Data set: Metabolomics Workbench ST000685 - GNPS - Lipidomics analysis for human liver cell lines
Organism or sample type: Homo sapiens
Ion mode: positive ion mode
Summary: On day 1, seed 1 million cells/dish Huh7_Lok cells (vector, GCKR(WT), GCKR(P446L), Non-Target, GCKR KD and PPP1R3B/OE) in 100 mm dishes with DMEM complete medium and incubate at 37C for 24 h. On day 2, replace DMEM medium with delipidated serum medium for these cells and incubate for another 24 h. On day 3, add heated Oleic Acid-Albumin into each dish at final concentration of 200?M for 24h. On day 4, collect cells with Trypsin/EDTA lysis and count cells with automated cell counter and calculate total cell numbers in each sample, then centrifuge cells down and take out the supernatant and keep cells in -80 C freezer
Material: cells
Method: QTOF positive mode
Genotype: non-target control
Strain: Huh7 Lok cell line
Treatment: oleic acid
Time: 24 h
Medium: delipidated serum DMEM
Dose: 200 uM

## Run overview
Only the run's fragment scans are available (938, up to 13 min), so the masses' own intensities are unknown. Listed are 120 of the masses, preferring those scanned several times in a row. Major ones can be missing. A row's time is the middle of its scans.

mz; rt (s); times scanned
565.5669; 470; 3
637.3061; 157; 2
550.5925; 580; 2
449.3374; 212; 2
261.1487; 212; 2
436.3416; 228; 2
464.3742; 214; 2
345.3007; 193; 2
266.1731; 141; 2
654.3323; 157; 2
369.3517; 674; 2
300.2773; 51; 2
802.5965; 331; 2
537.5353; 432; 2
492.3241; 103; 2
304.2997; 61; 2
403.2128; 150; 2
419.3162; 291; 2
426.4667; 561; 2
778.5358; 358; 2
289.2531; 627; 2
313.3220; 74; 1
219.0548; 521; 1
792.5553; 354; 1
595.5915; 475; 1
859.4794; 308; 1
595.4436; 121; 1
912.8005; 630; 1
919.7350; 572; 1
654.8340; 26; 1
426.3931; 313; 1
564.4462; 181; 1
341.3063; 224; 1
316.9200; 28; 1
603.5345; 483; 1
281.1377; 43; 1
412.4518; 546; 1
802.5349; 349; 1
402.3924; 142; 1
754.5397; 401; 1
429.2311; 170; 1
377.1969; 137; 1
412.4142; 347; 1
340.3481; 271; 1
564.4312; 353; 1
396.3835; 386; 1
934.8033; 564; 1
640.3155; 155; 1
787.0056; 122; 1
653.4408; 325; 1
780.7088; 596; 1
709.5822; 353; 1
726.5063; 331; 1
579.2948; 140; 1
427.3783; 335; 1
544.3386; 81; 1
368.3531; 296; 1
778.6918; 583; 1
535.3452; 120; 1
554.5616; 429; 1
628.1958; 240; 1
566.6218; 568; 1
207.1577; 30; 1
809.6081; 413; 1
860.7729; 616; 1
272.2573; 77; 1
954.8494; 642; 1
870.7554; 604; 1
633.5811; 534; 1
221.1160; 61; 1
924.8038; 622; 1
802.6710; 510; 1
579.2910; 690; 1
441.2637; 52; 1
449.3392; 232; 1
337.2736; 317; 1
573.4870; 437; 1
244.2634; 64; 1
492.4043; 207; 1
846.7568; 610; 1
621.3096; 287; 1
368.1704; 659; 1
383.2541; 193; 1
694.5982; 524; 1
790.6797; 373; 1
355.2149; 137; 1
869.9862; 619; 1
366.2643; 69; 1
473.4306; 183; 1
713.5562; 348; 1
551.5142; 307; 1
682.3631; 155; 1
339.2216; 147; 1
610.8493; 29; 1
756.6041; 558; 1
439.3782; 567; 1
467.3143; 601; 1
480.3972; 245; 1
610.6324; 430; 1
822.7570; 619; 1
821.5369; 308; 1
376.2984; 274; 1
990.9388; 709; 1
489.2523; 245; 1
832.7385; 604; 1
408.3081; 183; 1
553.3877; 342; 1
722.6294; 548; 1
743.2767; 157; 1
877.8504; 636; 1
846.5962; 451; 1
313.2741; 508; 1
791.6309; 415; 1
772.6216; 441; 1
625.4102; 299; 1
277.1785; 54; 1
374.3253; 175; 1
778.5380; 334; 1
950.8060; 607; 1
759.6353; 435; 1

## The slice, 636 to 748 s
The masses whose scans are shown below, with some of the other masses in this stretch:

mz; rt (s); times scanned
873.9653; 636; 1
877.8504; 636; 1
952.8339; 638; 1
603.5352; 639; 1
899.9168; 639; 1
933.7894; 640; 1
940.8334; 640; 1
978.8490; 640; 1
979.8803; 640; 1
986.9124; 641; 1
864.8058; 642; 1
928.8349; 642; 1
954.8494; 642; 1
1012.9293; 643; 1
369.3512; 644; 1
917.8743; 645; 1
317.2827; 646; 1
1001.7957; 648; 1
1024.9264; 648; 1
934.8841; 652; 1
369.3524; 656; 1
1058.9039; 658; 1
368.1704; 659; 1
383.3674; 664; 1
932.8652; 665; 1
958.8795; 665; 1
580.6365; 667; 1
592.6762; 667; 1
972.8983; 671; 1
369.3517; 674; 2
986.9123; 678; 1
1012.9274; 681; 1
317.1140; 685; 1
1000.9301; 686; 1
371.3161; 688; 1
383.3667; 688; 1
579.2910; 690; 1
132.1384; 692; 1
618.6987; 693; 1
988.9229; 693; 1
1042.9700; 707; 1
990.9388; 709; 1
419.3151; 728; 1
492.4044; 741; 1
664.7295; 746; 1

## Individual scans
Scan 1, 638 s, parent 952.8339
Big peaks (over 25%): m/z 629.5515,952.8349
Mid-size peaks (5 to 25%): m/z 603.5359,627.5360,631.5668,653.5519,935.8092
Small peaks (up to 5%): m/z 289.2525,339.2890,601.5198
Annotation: Composition C61H110NO6+; not identified further. Confidence 0.99. Class: Glycerolipids.
Annotated peaks:
  m/z 289.2525 C20H33O+
  m/z 339.2890 C21H39O3+
  m/z 601.5198 C39H69O4+
  m/z 627.5360 C41H71O4+
  m/z 629.5515 C41H73O4+
  m/z 653.5519 C43H73O4+
  m/z 935.8092 C61H107O6+ loss of NH3
  m/z 952.8349 precursor

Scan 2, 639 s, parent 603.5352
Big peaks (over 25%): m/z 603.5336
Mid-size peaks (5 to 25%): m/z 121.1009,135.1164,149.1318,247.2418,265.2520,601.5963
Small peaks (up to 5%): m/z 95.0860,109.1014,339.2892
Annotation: C39H71O4+; most likely C39H72O5 as [M+H-H2O]+. No structure assigned. Confidence 0.92.
Annotated peaks:
  m/z 95.0860 C7H11+
  m/z 109.1014 C8H13+
  m/z 121.1009 C9H13+
  m/z 135.1164 C10H15+
  m/z 149.1318 C11H17+
  m/z 247.2418 C18H31+
  m/z 265.2520 C18H33O+
  m/z 339.2892 C21H39O3+
  m/z 603.5336 precursor

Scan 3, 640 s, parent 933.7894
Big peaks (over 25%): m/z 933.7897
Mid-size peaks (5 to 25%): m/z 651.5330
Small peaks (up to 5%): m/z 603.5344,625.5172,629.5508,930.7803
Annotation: Ion formula probably C59H106NaO6+.
Annotated peaks:
  m/z 603.5344 C39H71O4+
  m/z 629.5508 C41H73O4+
  m/z 933.7897 precursor

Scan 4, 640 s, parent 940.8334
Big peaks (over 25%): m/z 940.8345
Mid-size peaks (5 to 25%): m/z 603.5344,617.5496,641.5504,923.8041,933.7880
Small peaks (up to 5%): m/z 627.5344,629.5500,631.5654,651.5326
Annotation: [M+NH4]+ of TG 57:5, C60H106O6 (rule-based lipid annotation). Only the total of carbons and double bonds is known.
Annotated peaks:
  m/z 603.5344 C39H71O4+
  m/z 617.5496 C40H73O4+
  m/z 627.5344 C41H71O4+
  m/z 629.5500 C41H73O4+
  m/z 631.5654 C41H75O4+
  m/z 641.5504 C42H73O4+
  m/z 923.8041 C60H107O6+ loss of NH3
  m/z 940.8345 precursor

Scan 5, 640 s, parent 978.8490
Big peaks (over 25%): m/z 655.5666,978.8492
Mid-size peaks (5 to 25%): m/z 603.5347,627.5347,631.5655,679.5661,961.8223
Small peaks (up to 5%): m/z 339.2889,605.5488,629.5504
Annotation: [M+NH4]+ of TG 60:7, C63H108O6 (rule-based lipid annotation).
Annotated peaks:
  m/z 339.2889 C21H39O3+
  m/z 603.5347 C39H71O4+
  m/z 605.5488 C39H73O4+
  m/z 627.5347 C41H71O4+
  m/z 629.5504 C41H73O4+
  m/z 631.5655 C41H75O4+
  m/z 655.5666 C43H75O4+
  m/z 679.5661 C45H75O4+
  m/z 961.8223 C63H109O6+ loss of NH3
  m/z 978.8492 precursor

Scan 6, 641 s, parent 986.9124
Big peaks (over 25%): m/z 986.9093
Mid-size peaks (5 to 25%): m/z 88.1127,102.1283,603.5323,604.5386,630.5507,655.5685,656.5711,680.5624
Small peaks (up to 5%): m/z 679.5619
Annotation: Composition C63H120NO6+; not identified further. Confidence 0.98. Class: Glycerolipids.
Annotated peaks:
  m/z 603.5323 C39H71O4+
  m/z 604.5386 C39H72O4+•
  m/z 656.5711 C43H76O4+•
  m/z 986.9093 precursor

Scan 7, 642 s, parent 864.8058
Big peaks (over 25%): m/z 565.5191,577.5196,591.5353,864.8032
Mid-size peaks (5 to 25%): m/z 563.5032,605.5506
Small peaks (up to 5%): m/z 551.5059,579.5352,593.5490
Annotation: triacylglycerol; TG 51:1; C54H102O6; [M+NH4]+. Sum composition; the individual chains are not resolved.
Annotated peaks:
  m/z 563.5032 C36H67O4+
  m/z 565.5191 C36H69O4+
  m/z 577.5196 C37H69O4+
  m/z 579.5352 C37H71O4+
  m/z 591.5353 C38H71O4+
  m/z 593.5490 C38H73O4+
  m/z 605.5506 C39H73O4+
  m/z 864.8032 precursor

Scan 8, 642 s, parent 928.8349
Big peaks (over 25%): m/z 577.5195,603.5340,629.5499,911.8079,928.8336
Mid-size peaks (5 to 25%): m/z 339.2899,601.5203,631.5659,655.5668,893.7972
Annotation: Lipid: TG 56:4 (C59H106O6, [M+NH4]+). Sum composition; the individual chains are not resolved.
Annotated peaks:
  m/z 339.2899 C21H39O3+
  m/z 577.5195 C37H69O4+
  m/z 601.5203 C39H69O4+
  m/z 603.5340 C39H71O4+
  m/z 629.5499 C41H73O4+
  m/z 631.5659 C41H75O4+
  m/z 655.5668 C43H75O4+
  m/z 893.7972 C59H105O5+ loss of H2O + NH3
  m/z 911.8079 C59H107O6+ loss of NH3
  m/z 928.8336 precursor

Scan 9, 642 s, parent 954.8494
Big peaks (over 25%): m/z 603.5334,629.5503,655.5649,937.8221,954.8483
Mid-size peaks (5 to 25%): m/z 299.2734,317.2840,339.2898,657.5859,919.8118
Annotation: Lipid: TG 58:5 (C61H108O6, [M+NH4]+).
Annotated peaks:
  m/z 299.2734 C22H35+
  m/z 317.2840 C22H37O+
  m/z 339.2898 C21H39O3+
  m/z 603.5334 C39H71O4+
  m/z 629.5503 C41H73O4+
  m/z 655.5649 C43H75O4+
  m/z 919.8118 C61H107O5+ loss of H2O + NH3
  m/z 937.8221 C61H109O6+ loss of NH3
  m/z 954.8483 precursor

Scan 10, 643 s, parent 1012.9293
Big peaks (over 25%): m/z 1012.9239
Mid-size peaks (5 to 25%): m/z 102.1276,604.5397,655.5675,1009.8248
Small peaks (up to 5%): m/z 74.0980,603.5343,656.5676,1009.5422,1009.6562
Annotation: Composition C65H122NO6+; not identified further. A better scan would help confirm this. Confidence 0.92.
Annotated peaks:
  m/z 603.5343 C39H71O4+
  m/z 604.5397 C39H72O4+•
  m/z 655.5675 C43H75O4+
  m/z 656.5676 C43H76O4+•
  m/z 1012.9239 precursor

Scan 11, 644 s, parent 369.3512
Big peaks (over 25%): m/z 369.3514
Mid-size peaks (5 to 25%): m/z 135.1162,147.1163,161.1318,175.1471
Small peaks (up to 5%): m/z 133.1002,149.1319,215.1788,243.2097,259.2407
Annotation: Composition C27H45+; not identified further. Confidence 1.00. Class: Steroids and steroid derivatives.
Annotated peaks:
  m/z 133.1002 C10H13+
  m/z 135.1162 C10H15+
  m/z 147.1163 C11H15+
  m/z 149.1319 C11H17+
  m/z 161.1318 C12H17+
  m/z 175.1471 C13H19+
  m/z 215.1788 C16H23+
  m/z 243.2097 C18H27+
  m/z 259.2407 C19H31+
  m/z 369.3514 precursor

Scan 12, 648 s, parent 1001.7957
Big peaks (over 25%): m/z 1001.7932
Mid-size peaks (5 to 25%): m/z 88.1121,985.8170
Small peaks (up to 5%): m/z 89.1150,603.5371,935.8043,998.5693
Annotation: Composition C63H110KO6+; not identified further. Another ion of the same compound would help confirm this.

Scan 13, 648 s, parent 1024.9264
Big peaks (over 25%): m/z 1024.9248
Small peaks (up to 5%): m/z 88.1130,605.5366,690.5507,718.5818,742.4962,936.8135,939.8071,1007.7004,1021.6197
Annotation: Ion formula probably C66H122NO6+.

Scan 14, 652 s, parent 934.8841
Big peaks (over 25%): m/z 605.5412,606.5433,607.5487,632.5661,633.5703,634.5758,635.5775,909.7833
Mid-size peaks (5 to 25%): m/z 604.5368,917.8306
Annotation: Composition C59H116NO6+; not identified further. Confidence 0.94. Class: Glycerolipids. A better scan would help confirm this.
Annotated peaks:
  m/z 604.5368 C39H72O4+•
  m/z 606.5433 C38H72NO4+
  m/z 633.5703 C40H75NO4+•
  m/z 634.5758 C40H76NO4+

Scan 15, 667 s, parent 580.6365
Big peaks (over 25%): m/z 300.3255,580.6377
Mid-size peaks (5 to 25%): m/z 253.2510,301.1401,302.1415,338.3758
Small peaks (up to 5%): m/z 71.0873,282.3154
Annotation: Ion formula probably C39H82NO+. Confidence 0.84. Class: Organonitrogen compounds.
Annotated peaks:
  m/z 253.2510 C17H33O+
  m/z 300.3255 C19H42NO+
  m/z 338.3758 C23H48N+
  m/z 580.6377 precursor

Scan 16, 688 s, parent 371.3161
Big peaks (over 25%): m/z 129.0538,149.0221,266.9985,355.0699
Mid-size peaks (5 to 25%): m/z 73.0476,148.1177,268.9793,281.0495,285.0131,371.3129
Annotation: No confident formula. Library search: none.

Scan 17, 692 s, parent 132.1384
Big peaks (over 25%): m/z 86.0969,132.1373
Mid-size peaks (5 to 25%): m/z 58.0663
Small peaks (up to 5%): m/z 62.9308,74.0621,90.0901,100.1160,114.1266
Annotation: C7H18NO+; most likely C7H17NO as [M+H]+. No structure assigned. A better scan would help confirm this. Confidence 0.86.
Annotated peaks:
  m/z 86.0969 C5H12N+ loss of C2H6O
  m/z 90.0901 C4H12NO+ loss of C3H6
  m/z 132.1373 precursor

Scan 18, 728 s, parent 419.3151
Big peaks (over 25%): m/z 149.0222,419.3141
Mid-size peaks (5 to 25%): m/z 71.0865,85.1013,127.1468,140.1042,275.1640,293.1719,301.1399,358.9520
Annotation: Likely Diisononyl phthalate, CC(C)CCCCCCOC(=O)c1ccccc1C(=O)OCCCCCCC(C)C or a close isomer (C26H42O4, [M+H]+). Confidence 0.75. Class: Benzene and substituted derivatives.
Annotated peaks:
  m/z 85.1013 C6H13+
  m/z 127.1468 C9H19+
  m/z 149.0222 C8H5O3+
  m/z 275.1640 C17H23O3+
  m/z 293.1719 C17H25O4+
  m/z 419.3141 precursor

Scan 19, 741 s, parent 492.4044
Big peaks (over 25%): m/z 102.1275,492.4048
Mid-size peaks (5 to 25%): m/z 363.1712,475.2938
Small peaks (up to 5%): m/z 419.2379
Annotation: Ion formula probably C30H54NO4+. The call may need more than this one scan. Confidence 0.72.

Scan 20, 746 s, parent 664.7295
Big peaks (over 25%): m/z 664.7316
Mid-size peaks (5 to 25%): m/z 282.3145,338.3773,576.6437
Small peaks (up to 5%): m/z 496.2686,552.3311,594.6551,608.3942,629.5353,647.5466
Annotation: Ion formula probably C45H94NO+. Confidence 0.54.
Annotated peaks:
  m/z 282.3145 C19H40N+
  m/z 338.3773 C23H48N+
  m/z 576.6437 C40H82N+ loss of C5H12O
  m/z 594.6551 C40H84NO+ loss of C5H10
  m/z 664.7316 precursor

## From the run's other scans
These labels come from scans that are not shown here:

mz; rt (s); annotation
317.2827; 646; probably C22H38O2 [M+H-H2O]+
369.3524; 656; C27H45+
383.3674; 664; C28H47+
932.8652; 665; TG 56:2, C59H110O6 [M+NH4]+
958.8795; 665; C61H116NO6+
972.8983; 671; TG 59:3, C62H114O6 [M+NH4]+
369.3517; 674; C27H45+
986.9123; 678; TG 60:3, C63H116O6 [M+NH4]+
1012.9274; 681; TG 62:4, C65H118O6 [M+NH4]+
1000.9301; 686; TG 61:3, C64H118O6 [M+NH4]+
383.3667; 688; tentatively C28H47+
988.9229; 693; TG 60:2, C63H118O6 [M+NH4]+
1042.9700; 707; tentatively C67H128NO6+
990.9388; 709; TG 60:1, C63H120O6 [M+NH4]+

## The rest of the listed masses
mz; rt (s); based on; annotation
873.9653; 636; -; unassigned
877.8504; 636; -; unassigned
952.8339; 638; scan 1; C61H110NO6+
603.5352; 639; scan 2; probably C39H72O5 [M+H-H2O]+
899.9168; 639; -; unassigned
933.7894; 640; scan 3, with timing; probably [M+Na]+ of the molecule that gives 928.8349 (TG 56:4)
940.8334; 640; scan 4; TG 57:5, C60H106O6 [M+NH4]+
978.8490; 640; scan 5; TG 60:7, C63H108O6 [M+NH4]+
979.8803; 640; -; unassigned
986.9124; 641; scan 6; C63H120NO6+
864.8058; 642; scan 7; TG 51:1, C54H102O6 [M+NH4]+
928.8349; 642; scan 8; TG 56:4, C59H106O6 [M+NH4]+
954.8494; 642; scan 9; TG 58:5, C61H108O6 [M+NH4]+
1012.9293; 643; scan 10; probably C65H122NO6+
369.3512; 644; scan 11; C27H45+
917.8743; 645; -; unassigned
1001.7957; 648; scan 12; probably C63H110KO6+
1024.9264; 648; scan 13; tentatively C66H122NO6+
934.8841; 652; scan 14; probably C59H116NO6+
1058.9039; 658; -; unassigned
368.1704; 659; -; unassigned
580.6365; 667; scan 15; tentatively C39H82NO+
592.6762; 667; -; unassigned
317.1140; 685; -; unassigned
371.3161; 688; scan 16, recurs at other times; unassigned (perhaps background, or a peak's tail)
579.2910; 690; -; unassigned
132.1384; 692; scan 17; probably C7H17NO [M+H]+
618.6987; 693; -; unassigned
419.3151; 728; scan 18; likely Diisononyl phthalate or an isomer, C26H42O4 [M+H]+, usually a lab contaminant
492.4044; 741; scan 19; tentatively C30H54NO4+
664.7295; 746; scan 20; tentatively C45H94NO+

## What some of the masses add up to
- At 642 s, 2 masses probably come from one molecule, TG 56:4 (C59H106O6): 928.8349 [M+NH4]+ and 933.7894 [M+Na]+.